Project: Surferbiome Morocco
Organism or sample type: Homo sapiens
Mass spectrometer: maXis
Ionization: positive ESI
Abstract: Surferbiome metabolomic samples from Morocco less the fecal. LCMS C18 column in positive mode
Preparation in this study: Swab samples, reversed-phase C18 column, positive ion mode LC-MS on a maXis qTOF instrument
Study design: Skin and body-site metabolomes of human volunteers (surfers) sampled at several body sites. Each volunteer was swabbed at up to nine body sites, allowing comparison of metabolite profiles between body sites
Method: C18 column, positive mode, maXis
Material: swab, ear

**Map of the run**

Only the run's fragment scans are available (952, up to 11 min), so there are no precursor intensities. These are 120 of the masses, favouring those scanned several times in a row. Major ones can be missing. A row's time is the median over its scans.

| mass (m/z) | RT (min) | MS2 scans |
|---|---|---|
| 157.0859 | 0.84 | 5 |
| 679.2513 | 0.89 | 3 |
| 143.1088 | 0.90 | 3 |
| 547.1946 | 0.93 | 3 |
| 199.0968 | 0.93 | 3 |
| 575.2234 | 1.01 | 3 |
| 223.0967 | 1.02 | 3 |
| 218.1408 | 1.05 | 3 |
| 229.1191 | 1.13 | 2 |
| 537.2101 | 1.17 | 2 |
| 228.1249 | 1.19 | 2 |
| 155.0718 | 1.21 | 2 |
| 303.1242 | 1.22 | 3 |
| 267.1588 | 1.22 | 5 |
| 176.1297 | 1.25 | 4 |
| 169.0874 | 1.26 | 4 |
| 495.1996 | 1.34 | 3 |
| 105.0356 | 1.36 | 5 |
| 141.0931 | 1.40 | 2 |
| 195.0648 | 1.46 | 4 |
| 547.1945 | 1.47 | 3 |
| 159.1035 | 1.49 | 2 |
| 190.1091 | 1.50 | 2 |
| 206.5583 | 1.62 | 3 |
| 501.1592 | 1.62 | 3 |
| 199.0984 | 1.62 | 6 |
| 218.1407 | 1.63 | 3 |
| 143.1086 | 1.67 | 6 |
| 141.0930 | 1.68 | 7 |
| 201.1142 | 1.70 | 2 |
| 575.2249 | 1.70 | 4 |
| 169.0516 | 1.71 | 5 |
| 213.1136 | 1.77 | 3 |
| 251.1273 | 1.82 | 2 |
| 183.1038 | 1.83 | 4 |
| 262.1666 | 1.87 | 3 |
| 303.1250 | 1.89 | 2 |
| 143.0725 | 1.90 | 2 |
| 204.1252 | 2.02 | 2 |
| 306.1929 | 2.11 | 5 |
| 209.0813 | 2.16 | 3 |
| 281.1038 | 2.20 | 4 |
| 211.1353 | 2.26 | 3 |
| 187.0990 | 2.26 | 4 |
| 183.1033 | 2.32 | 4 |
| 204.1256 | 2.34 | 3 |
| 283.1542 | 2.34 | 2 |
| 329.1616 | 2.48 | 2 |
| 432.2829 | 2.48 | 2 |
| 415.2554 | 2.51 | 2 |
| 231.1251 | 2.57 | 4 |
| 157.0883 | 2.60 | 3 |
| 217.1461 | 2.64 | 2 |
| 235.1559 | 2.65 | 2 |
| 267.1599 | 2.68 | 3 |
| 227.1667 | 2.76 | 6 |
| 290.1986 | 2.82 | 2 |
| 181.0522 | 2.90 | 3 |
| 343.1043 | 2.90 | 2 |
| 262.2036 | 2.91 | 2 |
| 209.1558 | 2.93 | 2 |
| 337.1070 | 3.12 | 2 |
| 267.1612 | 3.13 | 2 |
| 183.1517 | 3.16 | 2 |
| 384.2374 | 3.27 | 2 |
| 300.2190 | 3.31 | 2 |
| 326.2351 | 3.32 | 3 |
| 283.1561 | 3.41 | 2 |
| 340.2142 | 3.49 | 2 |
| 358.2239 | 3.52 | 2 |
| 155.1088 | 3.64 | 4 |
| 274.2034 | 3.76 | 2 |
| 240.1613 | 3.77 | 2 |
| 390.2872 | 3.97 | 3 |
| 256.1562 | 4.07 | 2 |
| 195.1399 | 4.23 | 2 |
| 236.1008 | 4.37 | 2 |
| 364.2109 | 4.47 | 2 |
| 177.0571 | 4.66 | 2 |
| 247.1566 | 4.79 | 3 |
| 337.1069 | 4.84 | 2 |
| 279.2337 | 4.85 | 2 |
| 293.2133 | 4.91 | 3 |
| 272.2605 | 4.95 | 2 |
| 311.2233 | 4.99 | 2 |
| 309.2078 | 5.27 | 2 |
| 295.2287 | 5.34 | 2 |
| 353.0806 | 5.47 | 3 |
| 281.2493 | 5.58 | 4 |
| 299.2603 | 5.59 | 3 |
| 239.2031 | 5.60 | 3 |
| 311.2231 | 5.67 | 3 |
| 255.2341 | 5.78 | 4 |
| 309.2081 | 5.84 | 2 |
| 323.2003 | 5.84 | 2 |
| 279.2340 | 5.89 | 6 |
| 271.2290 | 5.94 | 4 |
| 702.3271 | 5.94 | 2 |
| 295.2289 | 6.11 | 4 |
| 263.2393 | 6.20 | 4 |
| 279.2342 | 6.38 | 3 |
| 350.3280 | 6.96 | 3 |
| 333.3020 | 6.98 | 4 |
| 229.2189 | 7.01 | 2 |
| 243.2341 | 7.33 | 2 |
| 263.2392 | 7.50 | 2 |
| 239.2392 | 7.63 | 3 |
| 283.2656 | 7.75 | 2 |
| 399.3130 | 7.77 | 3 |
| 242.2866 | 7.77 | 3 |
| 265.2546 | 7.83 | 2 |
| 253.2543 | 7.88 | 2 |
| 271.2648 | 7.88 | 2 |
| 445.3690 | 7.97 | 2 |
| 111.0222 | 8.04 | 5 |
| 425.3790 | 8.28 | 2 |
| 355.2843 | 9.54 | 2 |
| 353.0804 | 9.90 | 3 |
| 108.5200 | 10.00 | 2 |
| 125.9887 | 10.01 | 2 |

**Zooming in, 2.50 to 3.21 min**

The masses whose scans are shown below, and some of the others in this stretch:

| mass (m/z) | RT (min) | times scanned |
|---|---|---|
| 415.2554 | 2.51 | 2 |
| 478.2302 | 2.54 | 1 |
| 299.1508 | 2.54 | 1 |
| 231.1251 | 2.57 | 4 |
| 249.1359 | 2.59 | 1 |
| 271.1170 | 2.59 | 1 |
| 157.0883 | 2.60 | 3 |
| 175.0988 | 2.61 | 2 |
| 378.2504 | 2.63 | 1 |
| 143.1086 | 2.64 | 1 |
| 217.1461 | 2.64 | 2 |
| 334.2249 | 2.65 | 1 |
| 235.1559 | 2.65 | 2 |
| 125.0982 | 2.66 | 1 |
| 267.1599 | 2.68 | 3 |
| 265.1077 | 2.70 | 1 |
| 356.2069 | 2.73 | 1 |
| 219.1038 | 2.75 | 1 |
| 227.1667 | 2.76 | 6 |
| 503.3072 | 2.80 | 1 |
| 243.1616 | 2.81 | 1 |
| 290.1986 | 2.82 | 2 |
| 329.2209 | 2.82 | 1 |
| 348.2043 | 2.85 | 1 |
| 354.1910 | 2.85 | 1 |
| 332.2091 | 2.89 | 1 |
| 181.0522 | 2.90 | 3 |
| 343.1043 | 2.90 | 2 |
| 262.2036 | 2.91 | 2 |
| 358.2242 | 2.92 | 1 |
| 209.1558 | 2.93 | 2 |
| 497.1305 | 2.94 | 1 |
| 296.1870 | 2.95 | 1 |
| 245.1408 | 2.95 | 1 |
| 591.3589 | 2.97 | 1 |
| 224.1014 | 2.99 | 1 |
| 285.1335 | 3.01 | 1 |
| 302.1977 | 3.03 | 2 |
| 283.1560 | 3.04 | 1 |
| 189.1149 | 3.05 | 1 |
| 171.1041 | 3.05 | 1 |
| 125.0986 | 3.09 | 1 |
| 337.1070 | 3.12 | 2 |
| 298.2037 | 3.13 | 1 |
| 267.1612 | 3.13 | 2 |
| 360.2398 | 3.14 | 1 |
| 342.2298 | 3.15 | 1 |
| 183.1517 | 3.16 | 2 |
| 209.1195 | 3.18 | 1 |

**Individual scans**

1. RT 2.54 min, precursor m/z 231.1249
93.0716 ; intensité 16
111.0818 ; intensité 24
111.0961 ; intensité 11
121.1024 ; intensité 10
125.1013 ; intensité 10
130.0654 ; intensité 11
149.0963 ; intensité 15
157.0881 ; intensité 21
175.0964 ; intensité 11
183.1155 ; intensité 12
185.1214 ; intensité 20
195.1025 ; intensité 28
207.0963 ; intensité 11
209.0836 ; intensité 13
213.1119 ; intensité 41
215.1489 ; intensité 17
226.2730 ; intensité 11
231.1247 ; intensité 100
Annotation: Best ion formula, uncertain: C11H19O5+.

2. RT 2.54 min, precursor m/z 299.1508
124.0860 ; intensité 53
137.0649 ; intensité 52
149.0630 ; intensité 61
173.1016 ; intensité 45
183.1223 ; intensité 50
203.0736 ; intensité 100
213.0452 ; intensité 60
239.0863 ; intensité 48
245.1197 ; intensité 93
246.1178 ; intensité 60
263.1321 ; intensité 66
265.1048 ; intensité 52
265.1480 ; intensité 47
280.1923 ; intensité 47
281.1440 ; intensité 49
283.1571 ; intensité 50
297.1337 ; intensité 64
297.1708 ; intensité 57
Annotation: Best ion formula, uncertain: C15H23O6+. Much of the strong signal is not assigned to this ion.

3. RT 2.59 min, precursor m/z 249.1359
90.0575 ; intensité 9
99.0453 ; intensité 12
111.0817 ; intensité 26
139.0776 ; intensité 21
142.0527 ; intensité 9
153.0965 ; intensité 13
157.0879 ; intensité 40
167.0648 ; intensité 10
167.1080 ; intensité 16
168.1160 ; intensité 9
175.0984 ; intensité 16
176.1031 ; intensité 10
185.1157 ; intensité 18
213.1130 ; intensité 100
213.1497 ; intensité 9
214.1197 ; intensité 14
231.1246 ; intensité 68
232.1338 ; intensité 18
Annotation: A weak lead: MG 8:1;O2, C11H20O6, [M+H]+. A better scan would help confirm this. Estimated probability 0.66.
Peak assignments:
  m/z 231.1246 C11H19O5+
  m/z 213.1130 C11H17O4+
  m/z 175.0984 C8H15O4+
  m/z 167.1080 C10H15O2+
  m/z 157.0879 C8H13O3+
  m/z 139.0776 C8H11O2+
  m/z 111.0817 C7H11O+
  m/z 99.0453 C5H7O2+

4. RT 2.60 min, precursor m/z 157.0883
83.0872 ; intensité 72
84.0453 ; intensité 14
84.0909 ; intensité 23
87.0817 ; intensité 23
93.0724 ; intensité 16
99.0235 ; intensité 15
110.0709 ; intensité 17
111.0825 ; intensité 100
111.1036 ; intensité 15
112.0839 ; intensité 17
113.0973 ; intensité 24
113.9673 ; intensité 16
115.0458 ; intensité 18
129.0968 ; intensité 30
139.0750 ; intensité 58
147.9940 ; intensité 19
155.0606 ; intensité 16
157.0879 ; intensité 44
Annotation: Best ion formula, uncertain: C8H13O3+.

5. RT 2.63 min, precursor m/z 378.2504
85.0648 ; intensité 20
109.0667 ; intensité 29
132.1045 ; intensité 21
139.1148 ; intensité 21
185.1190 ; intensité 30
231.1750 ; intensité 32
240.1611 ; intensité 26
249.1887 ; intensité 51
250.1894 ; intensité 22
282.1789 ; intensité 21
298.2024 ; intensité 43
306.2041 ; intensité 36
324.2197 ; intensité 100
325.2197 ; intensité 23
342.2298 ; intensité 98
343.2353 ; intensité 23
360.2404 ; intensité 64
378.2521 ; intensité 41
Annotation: Best ion formula, uncertain: C18H36NO7+. Estimated probability 0.59.
Peak assignments:
  m/z 378.2521 precursor
  m/z 360.2404 C18H34NO6+
  m/z 342.2298 C18H32NO5+
  m/z 324.2197 C18H30NO4+
  m/z 298.2024 C16H28NO4+
  m/z 249.1887 C16H25O2+
  m/z 231.1750 C16H23O+
  m/z 185.1190 C10H17O3+
  m/z 132.1045 C6H14NO2+
  m/z 109.0667 C7H9O+
  m/z 85.0648 C5H9O+

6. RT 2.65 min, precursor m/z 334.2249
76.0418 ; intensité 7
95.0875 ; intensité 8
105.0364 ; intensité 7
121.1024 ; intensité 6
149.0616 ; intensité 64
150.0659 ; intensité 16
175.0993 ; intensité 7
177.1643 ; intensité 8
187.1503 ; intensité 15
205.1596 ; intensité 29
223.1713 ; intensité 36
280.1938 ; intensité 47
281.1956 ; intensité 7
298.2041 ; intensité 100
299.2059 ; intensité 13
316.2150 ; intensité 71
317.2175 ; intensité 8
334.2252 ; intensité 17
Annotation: C16H32NO6+; most likely C16H31NO6 as [M+H]+. No structure assigned. Estimated probability 0.97.
Peak assignments:
  m/z 334.2252 precursor
  m/z 316.2150 C16H30NO5+
  m/z 298.2041 C16H28NO4+
  m/z 280.1938 C16H26NO3+
  m/z 223.1713 C14H23O2+
  m/z 205.1596 C14H21O+
  m/z 187.1503 C14H19+
  m/z 177.1643 C13H21+
  m/z 175.0993 C8H15O4+
  m/z 149.0616 C9H9O2+
  m/z 121.1024 C9H13+
  m/z 95.0875 C7H11+

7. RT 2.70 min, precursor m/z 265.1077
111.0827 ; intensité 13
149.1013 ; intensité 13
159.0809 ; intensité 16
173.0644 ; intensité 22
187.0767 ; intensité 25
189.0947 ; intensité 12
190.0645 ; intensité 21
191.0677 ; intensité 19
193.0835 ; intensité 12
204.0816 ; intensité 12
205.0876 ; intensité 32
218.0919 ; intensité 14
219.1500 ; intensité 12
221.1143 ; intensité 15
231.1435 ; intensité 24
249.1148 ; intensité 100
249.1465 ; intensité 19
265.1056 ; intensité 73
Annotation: Best ion formula, uncertain: C12H18NaO5+. This ion alone may not settle the call.

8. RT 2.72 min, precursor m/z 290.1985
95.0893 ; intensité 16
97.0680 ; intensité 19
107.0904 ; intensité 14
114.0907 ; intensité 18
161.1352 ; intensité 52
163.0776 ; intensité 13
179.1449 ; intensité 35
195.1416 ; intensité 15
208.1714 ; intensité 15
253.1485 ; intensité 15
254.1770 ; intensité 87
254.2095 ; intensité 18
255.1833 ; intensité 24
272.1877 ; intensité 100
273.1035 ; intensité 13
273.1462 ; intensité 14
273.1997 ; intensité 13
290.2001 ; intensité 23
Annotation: Ion formula C14H28NO5+; adduct and structure open. Estimated probability 0.94.
Peak assignments:
  m/z 290.2001 precursor
  m/z 272.1877 C14H26NO4+
  m/z 254.1770 C14H24NO3+
  m/z 208.1714 C13H22NO+
  m/z 195.1416 C12H19O2+
  m/z 179.1449 C12H19O+
  m/z 161.1352 C12H17+
  m/z 114.0907 C6H12NO+

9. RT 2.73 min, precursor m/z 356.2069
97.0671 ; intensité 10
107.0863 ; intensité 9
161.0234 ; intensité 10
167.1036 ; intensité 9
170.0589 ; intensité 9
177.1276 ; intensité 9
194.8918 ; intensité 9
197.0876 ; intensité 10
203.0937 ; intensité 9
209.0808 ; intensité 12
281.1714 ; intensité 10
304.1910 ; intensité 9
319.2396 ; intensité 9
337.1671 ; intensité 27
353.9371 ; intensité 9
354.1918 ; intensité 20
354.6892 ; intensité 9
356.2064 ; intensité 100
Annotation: Elutes with scan 6, and together they fit one molecule, C16H31NO6, as [M+H]+ there and [M+Na]+ here. That would make the ion C16H31NNaO6+.

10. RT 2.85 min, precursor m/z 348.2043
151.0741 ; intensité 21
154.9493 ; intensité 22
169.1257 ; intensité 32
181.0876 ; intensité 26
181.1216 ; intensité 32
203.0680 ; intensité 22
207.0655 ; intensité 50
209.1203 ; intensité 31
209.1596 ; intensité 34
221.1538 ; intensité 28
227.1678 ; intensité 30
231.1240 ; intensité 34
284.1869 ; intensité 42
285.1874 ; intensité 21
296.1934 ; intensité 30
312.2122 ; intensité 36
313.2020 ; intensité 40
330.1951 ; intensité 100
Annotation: Neutral losses: H2O to 330.1951, CH2O2 + H2O to 284.1869.

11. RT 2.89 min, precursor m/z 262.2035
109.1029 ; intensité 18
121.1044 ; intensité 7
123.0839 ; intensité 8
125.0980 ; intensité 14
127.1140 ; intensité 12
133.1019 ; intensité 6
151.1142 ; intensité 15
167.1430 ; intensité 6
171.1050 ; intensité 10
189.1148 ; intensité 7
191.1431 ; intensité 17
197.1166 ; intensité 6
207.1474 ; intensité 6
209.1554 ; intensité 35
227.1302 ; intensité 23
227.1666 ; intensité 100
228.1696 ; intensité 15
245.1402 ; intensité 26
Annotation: C13H28NO4+; most likely C13H24O4 as [M+NH4]+. No structure assigned. Estimated probability 0.95.
Peak assignments:
  m/z 227.1666 C13H23O3+
  m/z 209.1554 C13H21O2+
  m/z 191.1431 C13H19O+
  m/z 189.1148 C9H17O4+
  m/z 167.1430 C11H19O+
  m/z 151.1142 C10H15O+
  m/z 133.1019 C10H13+
  m/z 127.1140 C8H15O+
  m/z 125.0980 C8H13O+
  m/z 109.1029 C8H13+

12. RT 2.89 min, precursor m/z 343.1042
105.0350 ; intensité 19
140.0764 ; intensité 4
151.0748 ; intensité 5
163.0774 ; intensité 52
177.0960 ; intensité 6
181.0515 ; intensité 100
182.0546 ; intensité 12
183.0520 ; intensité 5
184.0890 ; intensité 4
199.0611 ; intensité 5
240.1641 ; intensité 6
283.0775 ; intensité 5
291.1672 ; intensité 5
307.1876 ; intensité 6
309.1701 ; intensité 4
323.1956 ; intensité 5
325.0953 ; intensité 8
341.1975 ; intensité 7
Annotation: Best ion formula, uncertain: C15H19O9+. Estimated probability 0.59.
Peak assignments:
  m/z 325.0953 C15H17O8+
  m/z 199.0611 C9H11O5+
  m/z 183.0520 C5H11O7+
  m/z 181.0515 C9H9O4+
  m/z 163.0774 C10H11O2+
  m/z 105.0350 C7H5O+

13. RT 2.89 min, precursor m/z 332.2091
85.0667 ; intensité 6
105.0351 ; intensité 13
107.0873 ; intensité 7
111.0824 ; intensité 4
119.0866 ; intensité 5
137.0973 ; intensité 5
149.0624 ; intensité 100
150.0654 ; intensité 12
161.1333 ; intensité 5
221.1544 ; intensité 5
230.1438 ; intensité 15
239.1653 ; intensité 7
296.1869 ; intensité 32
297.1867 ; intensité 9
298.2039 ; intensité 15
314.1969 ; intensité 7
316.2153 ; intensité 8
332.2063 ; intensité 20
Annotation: Neutral losses: 2 H2O to 296.1869. Ranked ion formulas (unconfirmed): C16H30NO6+ 0.85. Top candidate: [M+H]+ of C16H29NO6. Assuming C16H30NO6+: assigned product ions: 314.1969 C16H28NO5+, 296.1869 C16H26NO4+, 239.1653 C14H23O3+, 221.1544 C14H21O2+, 161.1333 C12H17+, 149.0624 C9H9O2+, 137.0973 C9H13O+, 119.0866 C9H11+, 111.0824 C7H11O+, 107.0873 C8H11+, 105.0351 C7H5O+, 85.0667 C5H9O+.

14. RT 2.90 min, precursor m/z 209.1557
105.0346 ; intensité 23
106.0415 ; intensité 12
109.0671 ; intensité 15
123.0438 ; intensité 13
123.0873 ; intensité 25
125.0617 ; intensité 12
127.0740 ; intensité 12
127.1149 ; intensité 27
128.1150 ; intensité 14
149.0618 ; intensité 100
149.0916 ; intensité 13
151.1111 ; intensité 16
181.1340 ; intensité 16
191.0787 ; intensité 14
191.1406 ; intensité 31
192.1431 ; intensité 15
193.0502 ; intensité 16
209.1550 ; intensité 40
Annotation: Appears at about the same time as scan 11, and together they fit one molecule, C13H24O4, as [M+NH4]+ there and [M+H-2H2O]+ here. That would make the ion C13H21O2+.

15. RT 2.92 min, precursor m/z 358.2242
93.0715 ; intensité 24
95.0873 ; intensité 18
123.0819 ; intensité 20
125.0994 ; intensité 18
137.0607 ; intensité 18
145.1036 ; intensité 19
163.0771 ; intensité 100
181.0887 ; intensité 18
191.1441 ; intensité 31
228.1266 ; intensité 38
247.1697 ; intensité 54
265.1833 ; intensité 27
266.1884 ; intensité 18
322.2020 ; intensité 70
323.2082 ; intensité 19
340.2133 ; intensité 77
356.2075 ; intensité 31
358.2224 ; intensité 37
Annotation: Formula C18H31NO6 ([M+H]+), rings plus double bonds: 4. No structure assigned.
Peak assignments:
  m/z 358.2224 precursor
  m/z 340.2133 C18H30NO5+
  m/z 322.2020 C18H28NO4+
  m/z 265.1833 C16H25O3+
  m/z 247.1697 C16H23O2+
  m/z 228.1266 C11H18NO4+
  m/z 191.1441 C13H19O+
  m/z 181.0887 C10H13O3+
  m/z 163.0771 C10H11O2+
  m/z 145.1036 C11H13+
  m/z 137.0607 C8H9O2+
  m/z 123.0819 C8H11O+
  m/z 95.0873 C7H11+
  m/z 93.0715 C7H9+

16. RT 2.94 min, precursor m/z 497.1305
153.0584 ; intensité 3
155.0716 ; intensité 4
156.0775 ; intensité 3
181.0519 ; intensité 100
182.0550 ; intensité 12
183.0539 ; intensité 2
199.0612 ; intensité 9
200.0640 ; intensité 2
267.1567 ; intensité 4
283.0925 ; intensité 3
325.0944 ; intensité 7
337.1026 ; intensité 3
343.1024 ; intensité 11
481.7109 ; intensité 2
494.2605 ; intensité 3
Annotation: C22H25O13+; most likely C22H24O13 as [M+H]+. No structure assigned. Estimated probability 0.96. Class: Tannins.
Ranked candidates for C22H24O13 [M+H]+:
  COc1cc(C(=O)OCC2OC(Oc3ccc(O)c(C(=O)O)c3)C(O)C(O)C2O)cc(OC)c1O 0.24
  other 0.76
Peak assignments:
  m/z 343.1024 C15H19O9+
  m/z 325.0944 C15H17O8+
  m/z 199.0612 C9H11O5+
  m/z 181.0519 C9H9O4+

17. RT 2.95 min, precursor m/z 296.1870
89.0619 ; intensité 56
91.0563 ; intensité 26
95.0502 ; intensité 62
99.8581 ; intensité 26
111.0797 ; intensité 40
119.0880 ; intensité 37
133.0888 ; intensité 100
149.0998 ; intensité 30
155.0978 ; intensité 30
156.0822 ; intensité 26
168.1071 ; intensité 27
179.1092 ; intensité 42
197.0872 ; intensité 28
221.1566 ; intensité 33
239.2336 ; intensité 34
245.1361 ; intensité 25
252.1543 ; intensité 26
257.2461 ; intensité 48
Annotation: Neutral losses: C2H5NO2 to 221.1566. Low-mass fragments fit 89.0619 C4H9O2+. Commonly read as 89.0619 (polyethylene glycol unit), though other structures fit. Ranked ion formulas (unconfirmed): C16H26NO4+ 0.46.

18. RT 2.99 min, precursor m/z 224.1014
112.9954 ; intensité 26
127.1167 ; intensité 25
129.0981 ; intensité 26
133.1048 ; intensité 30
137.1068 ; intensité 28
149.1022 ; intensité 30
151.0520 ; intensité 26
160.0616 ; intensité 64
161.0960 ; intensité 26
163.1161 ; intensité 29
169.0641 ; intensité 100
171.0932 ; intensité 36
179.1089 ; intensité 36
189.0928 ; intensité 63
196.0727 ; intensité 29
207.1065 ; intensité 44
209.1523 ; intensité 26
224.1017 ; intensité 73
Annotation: No annotation.

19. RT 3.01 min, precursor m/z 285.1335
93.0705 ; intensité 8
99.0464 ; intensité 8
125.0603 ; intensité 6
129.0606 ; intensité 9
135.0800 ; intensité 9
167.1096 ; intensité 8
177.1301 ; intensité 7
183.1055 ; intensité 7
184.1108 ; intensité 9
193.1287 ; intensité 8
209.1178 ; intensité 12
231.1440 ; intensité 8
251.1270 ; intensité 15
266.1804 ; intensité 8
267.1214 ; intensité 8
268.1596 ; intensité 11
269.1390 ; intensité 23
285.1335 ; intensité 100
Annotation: Neutral losses: H2O to 267.1214. Low-mass fragments fit 99.0464 C5H7O2+.

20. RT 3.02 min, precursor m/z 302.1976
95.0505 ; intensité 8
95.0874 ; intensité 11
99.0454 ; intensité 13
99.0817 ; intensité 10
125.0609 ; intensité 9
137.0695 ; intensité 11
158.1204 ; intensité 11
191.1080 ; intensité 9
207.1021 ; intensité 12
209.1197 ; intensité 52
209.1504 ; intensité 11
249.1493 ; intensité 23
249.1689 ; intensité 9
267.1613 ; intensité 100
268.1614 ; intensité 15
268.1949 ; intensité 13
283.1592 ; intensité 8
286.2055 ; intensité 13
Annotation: C15H28NO5+; most likely C15H24O5 as [M+NH4]+. No structure assigned. Estimated probability 1.00.
Ranked candidates for C15H24O5 [M+NH4]+:
  Dihydroartemisinin, CC1CCC2C(C)C(O)OC3OC4(C)CCC1C32OO4 0.13
  CC1COC2OC3(C)CCC4C(C)C(O)CC1C24OO3 0.06
  CC1C2CCCC3CCC4(C)OOC32C(O4)OC1(C)O 0.04
  CC(=O)CCC1C(C)CCC(C(C)C=O)C1(C=O)OO 0.04
  other 0.73
Peak assignments:
  m/z 267.1613 C15H23O4+
  m/z 249.1493 C15H21O3+
  m/z 209.1197 C12H17O3+
  m/z 207.1021 C12H15O3+
  m/z 191.1080 C12H15O2+
  m/z 158.1204 C8H16NO2+
  m/z 125.0609 C7H9O2+
  m/z 99.0817 C6H11O+
  m/z 99.0454 C5H7O2+
  m/z 95.0874 C7H11+
  m/z 95.0505 C6H7O+

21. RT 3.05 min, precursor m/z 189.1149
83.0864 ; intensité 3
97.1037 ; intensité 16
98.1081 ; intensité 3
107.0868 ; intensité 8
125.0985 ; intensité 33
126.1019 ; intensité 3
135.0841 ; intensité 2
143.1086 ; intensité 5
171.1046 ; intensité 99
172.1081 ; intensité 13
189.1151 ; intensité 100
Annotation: Likely Azelaic acid, O=C(O)CCCCCCCC(=O)O (C9H16O4, [M+H]+). Estimated probability 0.71. Class: Fatty Acyls.
Ranked candidates for C9H16O4 [M+H]+:
  Azelaic acid, O=C(O)CCCCCCCC(=O)O 0.71
  other 0.29
Peak assignments:
  m/z 189.1151 precursor
  m/z 171.1046 C9H15O3+
  m/z 143.1086 C8H15O2+
  m/z 125.0985 C8H13O+
  m/z 107.0868 C8H11+
  m/z 97.1037 C7H13+

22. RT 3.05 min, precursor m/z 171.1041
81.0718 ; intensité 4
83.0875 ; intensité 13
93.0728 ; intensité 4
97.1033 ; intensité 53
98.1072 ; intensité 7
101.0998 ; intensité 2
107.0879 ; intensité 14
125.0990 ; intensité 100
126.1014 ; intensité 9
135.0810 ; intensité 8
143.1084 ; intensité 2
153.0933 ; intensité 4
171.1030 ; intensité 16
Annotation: Appears at about the same time as scan 21, and together they fit one molecule, C9H16O4, as [M+H]+ there and [M+H-H2O]+ here. That would make the ion C9H15O3+.

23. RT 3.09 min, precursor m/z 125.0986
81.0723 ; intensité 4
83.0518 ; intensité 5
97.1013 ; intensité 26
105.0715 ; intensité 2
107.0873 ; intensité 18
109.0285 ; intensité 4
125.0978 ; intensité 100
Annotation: Ion formula C8H13O+; adduct and structure open. Estimated probability 1.00.
Peak assignments:
  m/z 125.0978 precursor
  m/z 107.0873 C8H11+
  m/z 97.1013 C7H13+

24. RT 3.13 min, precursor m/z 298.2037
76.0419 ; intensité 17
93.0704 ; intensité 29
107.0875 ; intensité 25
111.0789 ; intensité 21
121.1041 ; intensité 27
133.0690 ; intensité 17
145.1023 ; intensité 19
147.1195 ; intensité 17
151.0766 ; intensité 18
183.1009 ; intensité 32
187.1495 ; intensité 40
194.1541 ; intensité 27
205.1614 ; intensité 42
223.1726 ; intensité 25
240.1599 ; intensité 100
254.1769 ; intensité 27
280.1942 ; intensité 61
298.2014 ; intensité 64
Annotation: C16H28NO4+; most likely C16H27NO4 as [M+H]+. No structure assigned. Estimated probability 0.83.
Peak assignments:
  m/z 298.2014 precursor
  m/z 280.1942 C16H26NO3+
  m/z 254.1769 C14H24NO3+
  m/z 240.1599 C13H22NO3+
  m/z 223.1726 C14H23O2+
  m/z 205.1614 C14H21O+
  m/z 194.1541 C12H20NO+
  m/z 187.1495 C14H19+
  m/z 151.0766 C9H11O2+
  m/z 147.1195 C11H15+
  m/z 145.1023 C11H13+
  m/z 107.0875 C8H11+
  m/z 93.0704 C7H9+

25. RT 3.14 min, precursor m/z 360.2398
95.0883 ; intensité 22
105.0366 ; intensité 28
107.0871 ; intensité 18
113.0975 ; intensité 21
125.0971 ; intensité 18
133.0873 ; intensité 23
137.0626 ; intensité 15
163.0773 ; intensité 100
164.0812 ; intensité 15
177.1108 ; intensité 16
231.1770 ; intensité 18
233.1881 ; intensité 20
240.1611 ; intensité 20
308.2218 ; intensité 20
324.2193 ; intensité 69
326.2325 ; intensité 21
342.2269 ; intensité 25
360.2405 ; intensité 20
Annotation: Neutral losses: 2 H2O to 324.2193. Ranked ion formulas (unconfirmed): C18H34NO6+ 0.82. Top candidate: [M+H]+ of C18H33NO6. Assuming C18H34NO6+: fragments: 342.2269 C18H32NO5+, 324.2193 C18H30NO4+, 240.1611 C13H22NO3+, 231.1770 C16H23O+, 163.0773 C10H11O2+, 137.0626 C8H9O2+, 133.0873 C6H13O3+, 125.0971 C8H13O+, 113.0975 C7H13O+, 107.0871 C8H11+.

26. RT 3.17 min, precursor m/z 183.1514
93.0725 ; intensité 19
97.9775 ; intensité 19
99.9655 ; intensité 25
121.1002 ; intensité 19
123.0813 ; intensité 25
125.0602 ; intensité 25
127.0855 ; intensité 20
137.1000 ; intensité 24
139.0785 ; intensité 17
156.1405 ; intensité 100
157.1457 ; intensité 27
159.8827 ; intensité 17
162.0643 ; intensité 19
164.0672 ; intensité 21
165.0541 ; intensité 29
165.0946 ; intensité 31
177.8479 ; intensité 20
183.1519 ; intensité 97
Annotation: Ion formula C10H19N2O+; adduct and structure open. A better scan would help confirm this. Much of the strong signal is not assigned to this ion.

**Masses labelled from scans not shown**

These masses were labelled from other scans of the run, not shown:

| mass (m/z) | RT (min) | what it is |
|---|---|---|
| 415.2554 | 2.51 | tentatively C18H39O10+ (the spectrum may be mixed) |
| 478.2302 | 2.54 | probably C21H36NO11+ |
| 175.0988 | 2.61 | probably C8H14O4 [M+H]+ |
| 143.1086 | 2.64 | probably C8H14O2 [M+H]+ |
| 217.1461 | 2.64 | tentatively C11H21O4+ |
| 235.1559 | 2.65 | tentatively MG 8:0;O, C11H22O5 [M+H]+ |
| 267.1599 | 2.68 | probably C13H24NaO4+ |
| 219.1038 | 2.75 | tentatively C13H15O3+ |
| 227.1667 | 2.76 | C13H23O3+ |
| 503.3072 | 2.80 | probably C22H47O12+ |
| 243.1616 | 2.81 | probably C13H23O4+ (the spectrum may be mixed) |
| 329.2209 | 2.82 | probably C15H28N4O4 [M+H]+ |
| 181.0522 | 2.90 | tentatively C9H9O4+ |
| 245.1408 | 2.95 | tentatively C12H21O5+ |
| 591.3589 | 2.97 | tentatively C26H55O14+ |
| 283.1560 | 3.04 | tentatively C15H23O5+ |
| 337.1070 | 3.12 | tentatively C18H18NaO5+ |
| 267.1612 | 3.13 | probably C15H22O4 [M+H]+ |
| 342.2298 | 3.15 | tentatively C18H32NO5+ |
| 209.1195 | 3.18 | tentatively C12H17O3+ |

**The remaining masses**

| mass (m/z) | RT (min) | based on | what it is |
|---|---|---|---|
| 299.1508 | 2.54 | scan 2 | tentatively C15H23O6+ (the spectrum may be mixed) |
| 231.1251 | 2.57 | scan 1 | tentatively C11H19O5+ |
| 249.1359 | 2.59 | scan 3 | tentatively MG 8:1;O2, C11H20O6 [M+H]+ |
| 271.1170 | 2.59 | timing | probably [M+Na]+ of the molecule that gives 249.1359 (tentatively MG 8:1;O2) |
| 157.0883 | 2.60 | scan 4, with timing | probably [M+H-H2O]+ of the molecule that gives 175.0988 (C8H14O4) |
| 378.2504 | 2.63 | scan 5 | tentatively C18H36NO7+ |
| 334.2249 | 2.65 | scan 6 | probably C16H31NO6 [M+H]+ |
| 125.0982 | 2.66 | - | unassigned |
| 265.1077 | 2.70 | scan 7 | tentatively C12H18NaO5+ |
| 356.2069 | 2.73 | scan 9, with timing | probably [M+Na]+ of the molecule that gives 334.2249 (C16H31NO6) |
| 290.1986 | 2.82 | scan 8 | C14H28NO5+ |
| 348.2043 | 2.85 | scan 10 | unassigned |
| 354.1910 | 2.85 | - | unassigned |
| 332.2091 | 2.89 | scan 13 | unassigned |
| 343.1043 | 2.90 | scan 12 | tentatively C15H19O9+ |
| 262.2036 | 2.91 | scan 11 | probably C13H24O4 [M+NH4]+ |
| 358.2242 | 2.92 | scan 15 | probably C18H31NO6 [M+H]+ |
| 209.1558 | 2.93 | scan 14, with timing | probably [M+H-2H2O]+ of the molecule that gives 262.2036 (C13H24O4) |
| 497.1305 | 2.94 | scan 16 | probably C22H24O13 [M+H]+ |
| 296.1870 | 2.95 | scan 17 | unassigned |
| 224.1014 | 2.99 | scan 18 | unassigned |
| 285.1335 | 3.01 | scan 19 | unassigned |
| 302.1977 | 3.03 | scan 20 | probably C15H24O5 [M+NH4]+ |
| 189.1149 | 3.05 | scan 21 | likely Azelaic acid, C9H16O4 [M+H]+ |
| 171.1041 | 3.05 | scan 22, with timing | probably [M+H-H2O]+ of the molecule that gives 189.1149 (likely Azelaic acid) |
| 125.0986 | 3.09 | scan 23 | C8H13O+ |
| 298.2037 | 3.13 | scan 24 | probably C16H27NO4 [M+H]+ |
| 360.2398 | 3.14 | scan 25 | unassigned |
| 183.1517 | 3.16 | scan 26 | probably C10H19N2O+ (the spectrum may be mixed) |

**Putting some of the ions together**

- At 2.59 min, 2 masses probably come from one molecule, tentatively MG 8:1;O2 (C11H20O6): 249.1359 [M+H]+ and 271.1170 [M+Na]+.
- At 2.61 min, 2 masses probably come from one molecule, C8H14O4: 175.0988 [M+H]+ and 157.0883 [M+H-H2O]+.
- At 2.65 min, 2 masses probably come from one molecule, C16H31NO6: 334.2249 [M+H]+ and 356.2069 [M+Na]+.
- At 2.91 min, 2 masses probably come from one molecule, C13H24O4: 262.2036 [M+NH4]+ and 209.1558 [M+H-2H2O]+.
- At 3.05 min, 2 masses probably come from one molecule, likely Azelaic acid (C9H16O4): 189.1149 [M+H]+ and 171.1041 [M+H-H2O]+.